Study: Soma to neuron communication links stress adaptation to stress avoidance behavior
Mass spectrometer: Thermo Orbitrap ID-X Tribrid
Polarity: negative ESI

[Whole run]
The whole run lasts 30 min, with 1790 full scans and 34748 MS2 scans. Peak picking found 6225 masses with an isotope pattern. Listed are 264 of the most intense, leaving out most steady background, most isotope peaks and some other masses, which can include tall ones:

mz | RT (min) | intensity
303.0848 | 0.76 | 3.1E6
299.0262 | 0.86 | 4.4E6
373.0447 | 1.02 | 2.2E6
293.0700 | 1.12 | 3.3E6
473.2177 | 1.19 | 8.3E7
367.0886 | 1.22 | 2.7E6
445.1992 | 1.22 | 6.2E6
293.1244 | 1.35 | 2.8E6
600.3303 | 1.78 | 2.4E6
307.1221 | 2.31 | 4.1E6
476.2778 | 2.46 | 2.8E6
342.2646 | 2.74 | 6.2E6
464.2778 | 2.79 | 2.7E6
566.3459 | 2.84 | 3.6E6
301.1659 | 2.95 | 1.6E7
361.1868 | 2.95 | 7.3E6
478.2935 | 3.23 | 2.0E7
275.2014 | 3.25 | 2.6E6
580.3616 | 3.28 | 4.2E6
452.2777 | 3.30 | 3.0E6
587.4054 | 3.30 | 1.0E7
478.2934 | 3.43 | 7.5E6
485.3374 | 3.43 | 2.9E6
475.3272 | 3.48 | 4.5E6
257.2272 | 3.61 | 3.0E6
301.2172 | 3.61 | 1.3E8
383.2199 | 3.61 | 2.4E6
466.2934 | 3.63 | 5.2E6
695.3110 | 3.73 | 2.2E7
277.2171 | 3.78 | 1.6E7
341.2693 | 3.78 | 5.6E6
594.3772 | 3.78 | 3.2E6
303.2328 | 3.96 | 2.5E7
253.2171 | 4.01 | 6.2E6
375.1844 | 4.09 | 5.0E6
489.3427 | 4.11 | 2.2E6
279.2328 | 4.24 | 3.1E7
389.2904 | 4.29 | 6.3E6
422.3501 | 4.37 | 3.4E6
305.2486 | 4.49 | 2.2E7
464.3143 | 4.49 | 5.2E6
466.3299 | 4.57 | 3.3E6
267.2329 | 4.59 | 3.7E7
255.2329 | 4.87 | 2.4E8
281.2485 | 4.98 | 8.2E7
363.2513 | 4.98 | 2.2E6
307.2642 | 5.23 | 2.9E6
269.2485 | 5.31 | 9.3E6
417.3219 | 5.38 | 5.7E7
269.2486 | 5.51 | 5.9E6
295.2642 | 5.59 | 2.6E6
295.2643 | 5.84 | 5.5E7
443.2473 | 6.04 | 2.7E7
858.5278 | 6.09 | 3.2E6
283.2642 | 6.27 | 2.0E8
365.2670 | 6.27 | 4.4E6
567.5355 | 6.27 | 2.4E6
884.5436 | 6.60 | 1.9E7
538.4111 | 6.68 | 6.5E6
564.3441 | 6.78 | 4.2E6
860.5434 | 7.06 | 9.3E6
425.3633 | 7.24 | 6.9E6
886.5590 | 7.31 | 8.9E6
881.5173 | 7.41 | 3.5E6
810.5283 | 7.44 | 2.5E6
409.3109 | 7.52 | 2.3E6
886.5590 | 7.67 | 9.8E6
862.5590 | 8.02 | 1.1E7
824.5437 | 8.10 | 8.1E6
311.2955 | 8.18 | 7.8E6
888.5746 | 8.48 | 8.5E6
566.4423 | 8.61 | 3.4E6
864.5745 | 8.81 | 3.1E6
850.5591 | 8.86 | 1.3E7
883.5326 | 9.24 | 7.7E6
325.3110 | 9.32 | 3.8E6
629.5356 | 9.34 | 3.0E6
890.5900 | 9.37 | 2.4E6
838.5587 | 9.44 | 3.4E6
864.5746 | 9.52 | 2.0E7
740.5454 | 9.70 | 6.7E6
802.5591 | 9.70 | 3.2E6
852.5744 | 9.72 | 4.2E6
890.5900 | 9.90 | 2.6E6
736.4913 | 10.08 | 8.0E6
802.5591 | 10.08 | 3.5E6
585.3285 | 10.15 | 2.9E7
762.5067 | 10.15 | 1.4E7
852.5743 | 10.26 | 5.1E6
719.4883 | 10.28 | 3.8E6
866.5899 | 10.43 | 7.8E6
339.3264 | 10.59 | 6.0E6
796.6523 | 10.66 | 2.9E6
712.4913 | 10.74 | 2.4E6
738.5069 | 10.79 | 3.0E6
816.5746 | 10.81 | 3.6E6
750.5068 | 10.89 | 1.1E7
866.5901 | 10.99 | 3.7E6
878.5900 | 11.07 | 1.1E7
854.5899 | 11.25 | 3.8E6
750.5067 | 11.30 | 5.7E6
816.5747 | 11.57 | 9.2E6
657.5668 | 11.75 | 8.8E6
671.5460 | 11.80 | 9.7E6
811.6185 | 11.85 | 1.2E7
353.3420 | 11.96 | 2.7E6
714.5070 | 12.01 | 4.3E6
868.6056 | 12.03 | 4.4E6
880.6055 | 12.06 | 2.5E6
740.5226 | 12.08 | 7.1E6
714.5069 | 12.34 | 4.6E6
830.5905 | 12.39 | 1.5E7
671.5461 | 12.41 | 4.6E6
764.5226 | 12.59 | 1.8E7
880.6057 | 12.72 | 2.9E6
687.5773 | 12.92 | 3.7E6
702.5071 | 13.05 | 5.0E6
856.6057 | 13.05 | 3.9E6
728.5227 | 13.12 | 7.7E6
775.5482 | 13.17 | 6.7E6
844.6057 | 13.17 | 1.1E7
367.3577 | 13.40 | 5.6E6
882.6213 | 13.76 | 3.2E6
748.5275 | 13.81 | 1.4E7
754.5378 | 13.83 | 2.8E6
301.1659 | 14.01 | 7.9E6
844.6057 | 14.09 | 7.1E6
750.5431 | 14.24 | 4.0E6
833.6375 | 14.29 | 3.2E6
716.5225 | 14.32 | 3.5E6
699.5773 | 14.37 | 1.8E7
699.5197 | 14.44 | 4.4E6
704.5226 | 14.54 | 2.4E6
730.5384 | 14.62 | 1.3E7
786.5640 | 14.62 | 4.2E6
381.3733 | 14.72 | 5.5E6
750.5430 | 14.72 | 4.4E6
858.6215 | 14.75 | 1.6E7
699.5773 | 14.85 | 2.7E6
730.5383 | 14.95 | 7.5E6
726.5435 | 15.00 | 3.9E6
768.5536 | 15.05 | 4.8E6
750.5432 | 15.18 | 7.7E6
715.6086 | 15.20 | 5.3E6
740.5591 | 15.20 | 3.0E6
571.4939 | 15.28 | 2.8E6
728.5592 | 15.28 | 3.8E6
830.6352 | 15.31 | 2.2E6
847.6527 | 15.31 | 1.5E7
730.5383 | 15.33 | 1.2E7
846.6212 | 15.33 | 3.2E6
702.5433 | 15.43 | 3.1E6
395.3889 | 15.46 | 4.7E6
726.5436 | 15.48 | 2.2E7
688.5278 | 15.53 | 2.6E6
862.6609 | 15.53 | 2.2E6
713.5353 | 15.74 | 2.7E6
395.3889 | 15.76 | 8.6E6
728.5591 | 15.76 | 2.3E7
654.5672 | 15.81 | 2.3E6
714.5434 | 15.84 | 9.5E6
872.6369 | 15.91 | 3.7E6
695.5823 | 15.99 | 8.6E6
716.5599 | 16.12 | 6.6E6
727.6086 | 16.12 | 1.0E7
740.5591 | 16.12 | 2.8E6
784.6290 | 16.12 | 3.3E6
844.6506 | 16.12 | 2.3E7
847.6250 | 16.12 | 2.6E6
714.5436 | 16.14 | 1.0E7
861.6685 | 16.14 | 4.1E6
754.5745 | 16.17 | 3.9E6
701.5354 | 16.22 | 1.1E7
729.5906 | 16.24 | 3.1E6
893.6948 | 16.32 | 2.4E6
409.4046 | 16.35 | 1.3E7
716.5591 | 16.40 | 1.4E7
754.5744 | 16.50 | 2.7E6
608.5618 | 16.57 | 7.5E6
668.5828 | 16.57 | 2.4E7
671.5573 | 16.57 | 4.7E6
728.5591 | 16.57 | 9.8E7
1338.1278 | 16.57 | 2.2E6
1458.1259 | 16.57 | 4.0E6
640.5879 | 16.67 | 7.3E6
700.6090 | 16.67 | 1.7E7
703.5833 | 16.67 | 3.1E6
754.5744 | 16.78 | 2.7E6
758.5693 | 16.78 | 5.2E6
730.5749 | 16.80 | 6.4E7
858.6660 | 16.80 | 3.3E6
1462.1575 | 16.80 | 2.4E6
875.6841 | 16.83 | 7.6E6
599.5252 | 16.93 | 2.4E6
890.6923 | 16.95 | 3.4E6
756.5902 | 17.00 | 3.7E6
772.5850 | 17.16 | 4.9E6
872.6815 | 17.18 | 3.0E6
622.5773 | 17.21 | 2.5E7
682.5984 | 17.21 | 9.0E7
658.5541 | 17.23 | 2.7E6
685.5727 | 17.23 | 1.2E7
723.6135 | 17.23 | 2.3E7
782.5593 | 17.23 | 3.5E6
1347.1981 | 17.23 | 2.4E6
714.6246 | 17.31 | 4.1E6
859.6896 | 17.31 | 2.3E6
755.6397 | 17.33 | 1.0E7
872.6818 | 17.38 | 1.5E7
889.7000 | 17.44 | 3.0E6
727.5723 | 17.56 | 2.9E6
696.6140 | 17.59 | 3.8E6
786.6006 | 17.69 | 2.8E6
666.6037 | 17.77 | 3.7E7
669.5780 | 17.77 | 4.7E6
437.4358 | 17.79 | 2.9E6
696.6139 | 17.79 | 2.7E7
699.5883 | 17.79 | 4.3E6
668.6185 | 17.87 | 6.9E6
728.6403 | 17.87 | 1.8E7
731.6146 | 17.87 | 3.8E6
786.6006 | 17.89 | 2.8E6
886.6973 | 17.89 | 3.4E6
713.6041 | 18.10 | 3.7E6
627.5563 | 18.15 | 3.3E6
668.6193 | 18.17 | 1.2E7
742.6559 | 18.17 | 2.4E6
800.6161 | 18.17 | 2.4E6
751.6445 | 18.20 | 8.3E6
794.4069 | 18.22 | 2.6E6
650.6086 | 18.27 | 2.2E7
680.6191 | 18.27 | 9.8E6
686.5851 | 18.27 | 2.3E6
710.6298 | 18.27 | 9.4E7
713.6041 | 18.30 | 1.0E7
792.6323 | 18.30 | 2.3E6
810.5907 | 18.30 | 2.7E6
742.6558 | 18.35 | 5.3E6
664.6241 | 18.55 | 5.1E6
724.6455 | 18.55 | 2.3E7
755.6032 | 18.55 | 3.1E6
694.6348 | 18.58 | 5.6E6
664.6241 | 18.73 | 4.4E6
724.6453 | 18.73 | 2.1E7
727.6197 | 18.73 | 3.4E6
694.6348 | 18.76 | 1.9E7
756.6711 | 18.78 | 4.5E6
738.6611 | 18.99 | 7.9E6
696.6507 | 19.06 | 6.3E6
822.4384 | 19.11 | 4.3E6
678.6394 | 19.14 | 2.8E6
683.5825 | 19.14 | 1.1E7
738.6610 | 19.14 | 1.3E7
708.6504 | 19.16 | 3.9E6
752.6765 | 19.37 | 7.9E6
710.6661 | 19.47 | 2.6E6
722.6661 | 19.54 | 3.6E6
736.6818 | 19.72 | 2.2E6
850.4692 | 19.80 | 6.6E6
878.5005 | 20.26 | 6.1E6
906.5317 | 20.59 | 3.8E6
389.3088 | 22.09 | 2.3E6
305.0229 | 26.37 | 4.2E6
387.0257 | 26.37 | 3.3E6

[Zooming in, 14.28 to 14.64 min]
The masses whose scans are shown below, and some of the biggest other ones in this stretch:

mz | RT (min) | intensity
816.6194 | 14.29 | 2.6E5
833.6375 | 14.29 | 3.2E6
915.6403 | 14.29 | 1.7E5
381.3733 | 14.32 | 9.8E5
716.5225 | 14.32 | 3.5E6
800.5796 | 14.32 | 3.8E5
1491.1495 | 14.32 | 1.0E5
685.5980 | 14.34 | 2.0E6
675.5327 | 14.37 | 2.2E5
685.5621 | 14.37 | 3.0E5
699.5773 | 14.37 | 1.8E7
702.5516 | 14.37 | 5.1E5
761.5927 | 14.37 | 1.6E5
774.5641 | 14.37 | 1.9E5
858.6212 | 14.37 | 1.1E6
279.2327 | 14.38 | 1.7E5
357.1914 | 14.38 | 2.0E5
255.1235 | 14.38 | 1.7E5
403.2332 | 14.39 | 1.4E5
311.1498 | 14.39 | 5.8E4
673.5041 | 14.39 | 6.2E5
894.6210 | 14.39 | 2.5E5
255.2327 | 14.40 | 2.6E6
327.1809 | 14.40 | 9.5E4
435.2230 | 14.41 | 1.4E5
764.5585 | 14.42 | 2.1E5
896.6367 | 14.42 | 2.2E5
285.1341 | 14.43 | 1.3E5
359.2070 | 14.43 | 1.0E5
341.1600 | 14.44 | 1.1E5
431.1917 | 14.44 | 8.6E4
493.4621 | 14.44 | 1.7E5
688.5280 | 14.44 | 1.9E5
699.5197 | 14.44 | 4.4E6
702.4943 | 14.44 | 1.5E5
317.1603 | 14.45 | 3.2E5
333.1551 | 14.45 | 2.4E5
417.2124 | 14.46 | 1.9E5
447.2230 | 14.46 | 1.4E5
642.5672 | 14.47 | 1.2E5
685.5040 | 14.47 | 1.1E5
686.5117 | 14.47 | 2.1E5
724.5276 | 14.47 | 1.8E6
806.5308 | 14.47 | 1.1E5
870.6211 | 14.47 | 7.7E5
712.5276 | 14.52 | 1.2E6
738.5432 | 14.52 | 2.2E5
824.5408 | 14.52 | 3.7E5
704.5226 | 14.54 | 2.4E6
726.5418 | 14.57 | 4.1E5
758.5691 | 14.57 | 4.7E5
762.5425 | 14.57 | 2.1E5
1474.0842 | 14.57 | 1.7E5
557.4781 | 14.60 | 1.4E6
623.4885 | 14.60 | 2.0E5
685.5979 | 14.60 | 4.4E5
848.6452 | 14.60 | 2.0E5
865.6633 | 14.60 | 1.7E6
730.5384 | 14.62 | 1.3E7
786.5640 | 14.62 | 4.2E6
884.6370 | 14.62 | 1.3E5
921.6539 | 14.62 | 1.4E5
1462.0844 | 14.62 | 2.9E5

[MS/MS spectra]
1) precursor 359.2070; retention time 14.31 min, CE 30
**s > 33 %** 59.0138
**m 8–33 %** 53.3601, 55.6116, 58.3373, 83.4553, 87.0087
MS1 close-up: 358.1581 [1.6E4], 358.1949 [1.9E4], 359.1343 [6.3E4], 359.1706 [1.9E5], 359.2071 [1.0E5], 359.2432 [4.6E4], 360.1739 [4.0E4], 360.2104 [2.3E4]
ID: Tentative composition C18H31O7-. Estimated probability 0.90. The spectrum may be mixed.
Annotated peaks:
m/z 87.0087 C3H3O3-
m/z 59.0138 C2H3O2-

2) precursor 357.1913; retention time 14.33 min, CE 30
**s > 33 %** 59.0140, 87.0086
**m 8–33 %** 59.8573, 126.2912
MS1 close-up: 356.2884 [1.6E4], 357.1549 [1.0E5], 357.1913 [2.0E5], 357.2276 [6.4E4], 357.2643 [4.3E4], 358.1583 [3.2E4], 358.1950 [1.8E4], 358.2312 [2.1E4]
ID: Ion formula C18H29O7-; adduct and structure open. Estimated probability 0.97. The spectrum may be mixed.
Annotated peaks:
m/z 87.0086 C3H3O3-
m/z 59.0140 C2H3O2-

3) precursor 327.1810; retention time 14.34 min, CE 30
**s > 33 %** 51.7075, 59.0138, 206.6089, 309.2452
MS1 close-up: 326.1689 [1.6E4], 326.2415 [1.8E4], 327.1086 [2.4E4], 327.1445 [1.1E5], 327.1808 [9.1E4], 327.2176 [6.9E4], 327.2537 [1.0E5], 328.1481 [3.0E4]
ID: Tentative composition C17H27O6-. The spectrum may be mixed.

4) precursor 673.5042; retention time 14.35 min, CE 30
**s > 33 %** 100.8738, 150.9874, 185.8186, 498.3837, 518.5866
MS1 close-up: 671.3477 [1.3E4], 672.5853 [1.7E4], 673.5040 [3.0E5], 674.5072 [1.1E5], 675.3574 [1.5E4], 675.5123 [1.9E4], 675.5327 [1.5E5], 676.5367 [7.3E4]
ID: Likely inorganic or metal-containing ion. Estimated probability 0.65.

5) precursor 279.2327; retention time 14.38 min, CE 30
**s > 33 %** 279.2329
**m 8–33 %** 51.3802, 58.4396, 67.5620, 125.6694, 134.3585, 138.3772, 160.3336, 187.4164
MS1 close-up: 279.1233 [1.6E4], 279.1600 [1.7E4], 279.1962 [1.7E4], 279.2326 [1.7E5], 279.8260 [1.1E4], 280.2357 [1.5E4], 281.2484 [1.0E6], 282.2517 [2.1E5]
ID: Tentative composition C18H31O2-. A better scan would help confirm this.

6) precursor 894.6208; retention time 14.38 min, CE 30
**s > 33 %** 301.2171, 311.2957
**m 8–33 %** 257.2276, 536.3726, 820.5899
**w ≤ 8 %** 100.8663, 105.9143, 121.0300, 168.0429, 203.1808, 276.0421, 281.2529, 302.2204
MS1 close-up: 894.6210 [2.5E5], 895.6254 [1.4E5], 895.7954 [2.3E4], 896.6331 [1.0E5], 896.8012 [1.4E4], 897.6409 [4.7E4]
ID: The fragments point to phosphatidylcholine: PC 20:0_20:5, C48H86NO8P, [M+CH3COO]-.
Annotated peaks:
m/z 536.3726 C27H55NO7P-
m/z 311.2957 C20H39O2-
m/z 301.2171 C20H29O2-
m/z 257.2276 C19H29-
m/z 203.1808 C15H23-
m/z 168.0429 C4H11NO4P-
m/z 121.0300 C7H5O2-

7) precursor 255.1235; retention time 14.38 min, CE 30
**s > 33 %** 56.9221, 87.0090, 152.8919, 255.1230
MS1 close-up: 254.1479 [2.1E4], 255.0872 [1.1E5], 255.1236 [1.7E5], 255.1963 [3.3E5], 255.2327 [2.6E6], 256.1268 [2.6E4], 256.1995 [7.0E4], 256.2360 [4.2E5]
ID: Ion formula C13H19O5-; adduct and structure open. A better scan would help confirm this. The spectrum may be mixed.

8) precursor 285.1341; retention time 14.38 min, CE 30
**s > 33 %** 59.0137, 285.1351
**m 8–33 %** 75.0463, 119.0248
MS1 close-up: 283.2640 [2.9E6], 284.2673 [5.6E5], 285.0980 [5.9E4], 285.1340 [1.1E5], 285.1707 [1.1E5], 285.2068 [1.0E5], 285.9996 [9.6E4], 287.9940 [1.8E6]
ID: Ion formula C14H21O6-; adduct and structure open. A better scan would help confirm this. Estimated probability 0.97. The spectrum may be mixed.
Annotated peaks:
m/z 285.1351 C14H21O6- (precursor)
m/z 59.0137 C2H3O2-

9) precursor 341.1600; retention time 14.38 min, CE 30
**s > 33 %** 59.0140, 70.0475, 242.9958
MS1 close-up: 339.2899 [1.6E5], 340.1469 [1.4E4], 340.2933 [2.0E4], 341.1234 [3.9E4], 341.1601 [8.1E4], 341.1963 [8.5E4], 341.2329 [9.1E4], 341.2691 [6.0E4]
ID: Tentative composition C17H25O7-. The spectrum may be mixed.

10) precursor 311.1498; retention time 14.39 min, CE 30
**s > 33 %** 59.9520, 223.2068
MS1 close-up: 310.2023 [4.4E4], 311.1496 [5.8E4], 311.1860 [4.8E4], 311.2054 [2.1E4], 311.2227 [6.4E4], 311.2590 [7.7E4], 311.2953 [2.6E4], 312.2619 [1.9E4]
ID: Tentative composition C16H23O6-. This ion alone may not settle the call. The spectrum may be mixed.

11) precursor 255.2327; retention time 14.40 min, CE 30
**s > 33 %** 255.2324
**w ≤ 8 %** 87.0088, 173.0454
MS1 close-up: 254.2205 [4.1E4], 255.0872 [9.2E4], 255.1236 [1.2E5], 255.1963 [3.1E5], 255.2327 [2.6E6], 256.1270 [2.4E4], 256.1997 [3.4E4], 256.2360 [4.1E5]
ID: Ion formula C16H31O2-; adduct and structure open. A better scan would help confirm this.

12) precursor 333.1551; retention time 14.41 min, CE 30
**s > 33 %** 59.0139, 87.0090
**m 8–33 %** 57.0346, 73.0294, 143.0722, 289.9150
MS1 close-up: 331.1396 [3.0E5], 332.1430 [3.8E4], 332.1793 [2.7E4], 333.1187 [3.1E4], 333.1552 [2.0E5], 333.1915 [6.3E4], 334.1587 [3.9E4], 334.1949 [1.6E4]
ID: Ion formula C15H25O8-; adduct and structure open. A better scan would help confirm this. Estimated probability 0.96.
Annotated peaks:
m/z 143.0722 C7H11O3-
m/z 87.0090 C3H3O3-
m/z 73.0294 C3H5O2-
m/z 59.0139 C2H3O2-
m/z 57.0346 C3H5O-

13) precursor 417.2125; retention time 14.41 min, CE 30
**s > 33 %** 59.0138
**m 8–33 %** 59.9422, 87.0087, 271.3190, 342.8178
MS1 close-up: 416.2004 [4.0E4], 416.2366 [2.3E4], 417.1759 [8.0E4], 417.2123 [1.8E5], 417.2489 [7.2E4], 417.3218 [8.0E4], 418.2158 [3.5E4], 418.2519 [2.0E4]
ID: Tentative composition C20H33O9-. Estimated probability 0.72. The spectrum may be mixed.
Annotated peaks:
m/z 87.0087 C3H3O3-
m/z 59.0138 C2H3O2-

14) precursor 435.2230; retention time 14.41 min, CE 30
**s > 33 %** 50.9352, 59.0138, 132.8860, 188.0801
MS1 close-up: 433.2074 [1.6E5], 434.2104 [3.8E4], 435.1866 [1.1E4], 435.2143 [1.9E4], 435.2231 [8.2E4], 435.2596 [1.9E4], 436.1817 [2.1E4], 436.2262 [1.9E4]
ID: Tentative composition C20H35O10-. A better scan would help confirm this. Much of the strong signal is not assigned to this ion.

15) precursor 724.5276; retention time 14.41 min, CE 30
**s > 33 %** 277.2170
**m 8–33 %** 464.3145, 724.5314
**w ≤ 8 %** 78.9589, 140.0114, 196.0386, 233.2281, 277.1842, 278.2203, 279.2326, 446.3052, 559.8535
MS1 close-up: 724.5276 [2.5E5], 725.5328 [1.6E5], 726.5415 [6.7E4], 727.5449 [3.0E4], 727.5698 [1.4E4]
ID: Lipid PE O-36:4 (C41H76NO7P, [M-H]-); chains and positions are not fixed. Estimated probability 0.91.
Annotated peaks:
m/z 724.5314 C41H75NO7P- (precursor)
m/z 464.3145 C23H47NO6P-
m/z 446.3052 C23H45NO5P-
m/z 277.2170 C18H29O2-

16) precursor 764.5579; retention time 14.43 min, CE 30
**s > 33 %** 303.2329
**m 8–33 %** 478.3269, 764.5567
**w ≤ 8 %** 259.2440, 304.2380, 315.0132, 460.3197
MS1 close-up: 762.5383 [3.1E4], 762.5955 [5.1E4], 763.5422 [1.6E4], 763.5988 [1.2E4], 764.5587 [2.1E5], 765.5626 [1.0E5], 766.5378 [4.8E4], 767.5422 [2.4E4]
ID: Likely formula C44H80NO7P ([M-H]-, ion C44H79NO7P-). Estimated probability 1.00. Likely class: Glycerophospholipids.
Annotated peaks:
m/z 764.5567 C44H79NO7P- (precursor)
m/z 460.3197 C24H47NO5P-
m/z 303.2329 C20H31O2-

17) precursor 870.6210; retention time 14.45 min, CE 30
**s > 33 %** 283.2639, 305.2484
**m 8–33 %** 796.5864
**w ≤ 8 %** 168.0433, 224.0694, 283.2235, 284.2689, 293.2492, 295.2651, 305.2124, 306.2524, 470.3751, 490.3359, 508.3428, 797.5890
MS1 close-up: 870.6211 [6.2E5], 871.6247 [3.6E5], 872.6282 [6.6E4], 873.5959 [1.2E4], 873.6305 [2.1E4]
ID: phosphatidylcholine; PC 18:0_20:3; C46H86NO8P; [M+CH3COO]-.
Annotated peaks:
m/z 796.5864 C45H83NO8P- (loss of C3H6O2)
m/z 305.2484 C20H33O2-
m/z 293.2492 C19H33O2-
m/z 283.2639 C18H35O2-

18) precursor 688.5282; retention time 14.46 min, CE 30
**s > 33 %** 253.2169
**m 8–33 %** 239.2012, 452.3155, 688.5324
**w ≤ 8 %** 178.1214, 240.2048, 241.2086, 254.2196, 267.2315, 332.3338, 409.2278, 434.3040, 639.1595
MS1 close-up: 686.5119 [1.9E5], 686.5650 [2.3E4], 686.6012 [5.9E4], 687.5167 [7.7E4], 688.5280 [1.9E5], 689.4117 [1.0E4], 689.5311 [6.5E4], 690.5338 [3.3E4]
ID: Ion formula C38H75NO7P-; adduct and structure open. Estimated probability 0.99. Likely class: Glycerophospholipids.
Annotated peaks:
m/z 688.5324 C38H75NO7P- (precursor)
m/z 452.3155 C22H47NO6P-
m/z 434.3040 C22H45NO5P-
m/z 253.2169 C16H29O2-
m/z 239.2012 C15H27O2-

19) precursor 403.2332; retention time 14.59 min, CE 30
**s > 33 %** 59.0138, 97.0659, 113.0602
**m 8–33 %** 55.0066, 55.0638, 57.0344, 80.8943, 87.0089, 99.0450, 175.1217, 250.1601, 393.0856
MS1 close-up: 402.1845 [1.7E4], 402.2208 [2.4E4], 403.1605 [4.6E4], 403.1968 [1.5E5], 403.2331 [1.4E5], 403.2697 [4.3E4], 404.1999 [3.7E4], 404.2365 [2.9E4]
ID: Ion formula C20H35O8-; adduct and structure open. Estimated probability 0.98.
Annotated peaks:
m/z 113.0602 C6H9O2-
m/z 99.0450 C5H7O2-
m/z 97.0659 C6H9O-
m/z 87.0089 C3H3O3-
m/z 59.0138 C2H3O2-
m/z 57.0344 C3H5O-

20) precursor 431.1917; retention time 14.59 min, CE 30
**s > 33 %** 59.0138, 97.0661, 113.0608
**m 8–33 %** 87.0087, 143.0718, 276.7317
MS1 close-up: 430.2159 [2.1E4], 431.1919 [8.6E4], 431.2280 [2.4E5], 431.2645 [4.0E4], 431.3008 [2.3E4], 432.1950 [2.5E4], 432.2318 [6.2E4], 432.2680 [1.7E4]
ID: Ion formula C20H31O10-; adduct and structure open. Estimated probability 0.95.
Annotated peaks:
m/z 143.0718 C7H11O3-
m/z 113.0608 C6H9O2-
m/z 97.0661 C6H9O-
m/z 87.0087 C3H3O3-
m/z 59.0138 C2H3O2-

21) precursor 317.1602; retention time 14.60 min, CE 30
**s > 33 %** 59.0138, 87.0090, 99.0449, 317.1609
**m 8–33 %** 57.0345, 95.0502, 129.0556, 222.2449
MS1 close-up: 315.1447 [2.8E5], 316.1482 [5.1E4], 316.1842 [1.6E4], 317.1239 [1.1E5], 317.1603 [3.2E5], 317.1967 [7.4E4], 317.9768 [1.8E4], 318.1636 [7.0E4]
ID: Ion formula C15H25O7-; adduct and structure open. Estimated probability 0.92.
Annotated peaks:
m/z 317.1609 C15H25O7- (precursor)
m/z 129.0556 C6H9O3-
m/z 99.0449 C5H7O2-
m/z 95.0502 C6H7O-
m/z 87.0090 C3H3O3-
m/z 59.0138 C2H3O2-
m/z 57.0345 C3H5O-

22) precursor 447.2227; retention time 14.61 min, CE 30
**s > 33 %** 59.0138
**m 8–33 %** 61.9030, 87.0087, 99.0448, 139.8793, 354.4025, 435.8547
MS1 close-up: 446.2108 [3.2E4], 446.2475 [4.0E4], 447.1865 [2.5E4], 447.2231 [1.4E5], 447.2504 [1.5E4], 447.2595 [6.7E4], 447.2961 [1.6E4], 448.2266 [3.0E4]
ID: Ion formula C21H35O10-; adduct and structure open. Estimated probability 0.98.
Annotated peaks:
m/z 99.0448 C5H7O2-
m/z 87.0087 C3H3O3-
m/z 59.0138 C2H3O2-

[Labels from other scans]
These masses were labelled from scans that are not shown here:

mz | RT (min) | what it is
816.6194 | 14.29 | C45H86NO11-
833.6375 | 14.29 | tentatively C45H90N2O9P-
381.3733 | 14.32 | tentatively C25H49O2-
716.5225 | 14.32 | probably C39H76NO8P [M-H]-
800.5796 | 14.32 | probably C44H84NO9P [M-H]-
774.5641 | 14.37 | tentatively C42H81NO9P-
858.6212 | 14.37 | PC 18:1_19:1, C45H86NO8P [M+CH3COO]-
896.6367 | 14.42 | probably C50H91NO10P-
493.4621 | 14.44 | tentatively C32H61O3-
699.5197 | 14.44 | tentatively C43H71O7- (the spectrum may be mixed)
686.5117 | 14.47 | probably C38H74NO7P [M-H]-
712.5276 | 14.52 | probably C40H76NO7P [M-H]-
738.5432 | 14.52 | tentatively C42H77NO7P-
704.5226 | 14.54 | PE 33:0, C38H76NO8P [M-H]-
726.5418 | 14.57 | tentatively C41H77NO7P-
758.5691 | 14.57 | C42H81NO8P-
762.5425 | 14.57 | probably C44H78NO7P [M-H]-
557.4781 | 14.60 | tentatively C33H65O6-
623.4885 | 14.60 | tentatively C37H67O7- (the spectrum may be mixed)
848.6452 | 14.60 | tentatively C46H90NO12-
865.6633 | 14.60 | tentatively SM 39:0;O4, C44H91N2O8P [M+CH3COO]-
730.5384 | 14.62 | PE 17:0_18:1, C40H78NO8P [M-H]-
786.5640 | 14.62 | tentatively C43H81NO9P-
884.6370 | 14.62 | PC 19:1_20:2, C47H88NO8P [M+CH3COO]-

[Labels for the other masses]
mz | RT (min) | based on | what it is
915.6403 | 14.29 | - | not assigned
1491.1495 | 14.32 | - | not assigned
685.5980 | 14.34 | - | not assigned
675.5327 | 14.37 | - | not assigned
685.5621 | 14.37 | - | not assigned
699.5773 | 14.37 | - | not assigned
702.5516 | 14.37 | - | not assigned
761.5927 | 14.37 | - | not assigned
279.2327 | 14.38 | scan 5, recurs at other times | tentatively C18H31O2- (perhaps background, or a peak's tail)
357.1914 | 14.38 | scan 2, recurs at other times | C18H29O7- (the spectrum may be mixed) (perhaps background, or a peak's tail)
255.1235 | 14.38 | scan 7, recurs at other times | probably C13H19O5- (the spectrum may be mixed) (perhaps background, or a peak's tail)
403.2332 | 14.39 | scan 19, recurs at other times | C20H35O8- (perhaps background, or a peak's tail)
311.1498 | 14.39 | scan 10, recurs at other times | tentatively C16H23O6- (the spectrum may be mixed) (perhaps background, or a peak's tail)
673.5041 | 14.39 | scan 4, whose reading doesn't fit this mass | not assigned
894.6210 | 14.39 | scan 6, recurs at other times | PC 20:0_20:5, C48H86NO8P [M+CH3COO]- (perhaps background, or a peak's tail)
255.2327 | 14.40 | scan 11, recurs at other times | probably C16H31O2- (perhaps background, or a peak's tail)
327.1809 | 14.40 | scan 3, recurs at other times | tentatively C17H27O6- (the spectrum may be mixed) (perhaps background, or a peak's tail)
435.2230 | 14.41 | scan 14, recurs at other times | tentatively C20H35O10- (the spectrum may be mixed) (perhaps background, or a peak's tail)
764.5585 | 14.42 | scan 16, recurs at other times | probably C44H80NO7P [M-H]- (perhaps background, or a peak's tail)
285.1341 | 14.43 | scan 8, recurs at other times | probably C14H21O6- (the spectrum may be mixed) (perhaps background, or a peak's tail)
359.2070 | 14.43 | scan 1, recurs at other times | tentatively C18H31O7- (the spectrum may be mixed) (perhaps background, or a peak's tail)
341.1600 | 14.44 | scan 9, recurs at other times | tentatively C17H25O7- (the spectrum may be mixed) (perhaps background, or a peak's tail)
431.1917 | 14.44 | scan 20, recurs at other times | C20H31O10- (perhaps background, or a peak's tail)
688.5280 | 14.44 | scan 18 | C38H75NO7P-
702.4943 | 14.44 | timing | probably [M+NO3]- of the molecule that gives 699.5197 (tentatively C41H68O5)
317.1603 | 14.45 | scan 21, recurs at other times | C15H25O7- (perhaps background, or a peak's tail)
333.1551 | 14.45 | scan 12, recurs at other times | probably C15H25O8- (perhaps background, or a peak's tail)
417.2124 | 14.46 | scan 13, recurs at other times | tentatively C20H33O9- (the spectrum may be mixed) (perhaps background, or a peak's tail)
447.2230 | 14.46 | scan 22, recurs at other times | C21H35O10- (perhaps background, or a peak's tail)
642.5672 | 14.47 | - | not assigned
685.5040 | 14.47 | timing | probably [M+HCOO]- of the molecule that gives 699.5197 (tentatively C41H68O5)
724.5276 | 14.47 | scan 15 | PE O-36:4, C41H76NO7P [M-H]-
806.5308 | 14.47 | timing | probably [M-H+CH3COONa]- of the molecule that gives 724.5276 (PE O-36:4)
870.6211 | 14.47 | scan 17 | PC 18:0_20:3, C46H86NO8P [M+CH3COO]-
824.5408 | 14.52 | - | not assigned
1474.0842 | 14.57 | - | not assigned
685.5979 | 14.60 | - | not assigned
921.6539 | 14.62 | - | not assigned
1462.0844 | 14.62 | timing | probably [2M-H]- of the molecule that gives 730.5384 (PE 17:0_18:1)

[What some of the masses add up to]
- At 14.44 min, 3 masses probably come from one molecule, C41H68O5: 699.5197 [M+CH3COO]-, 685.5040 [M+HCOO]- and 702.4943 [M+NO3]-.
- At 14.47 min, 2 masses probably come from one molecule, PE O-36:4 (C41H76NO7P): 724.5276 [M-H]- and 806.5308 [M-H+CH3COONa]-.
- At 14.62 min, 2 masses probably come from one molecule, PE 17:0_18:1 (C40H78NO8P): 730.5384 [M-H]- and 1462.0844 [2M-H]-.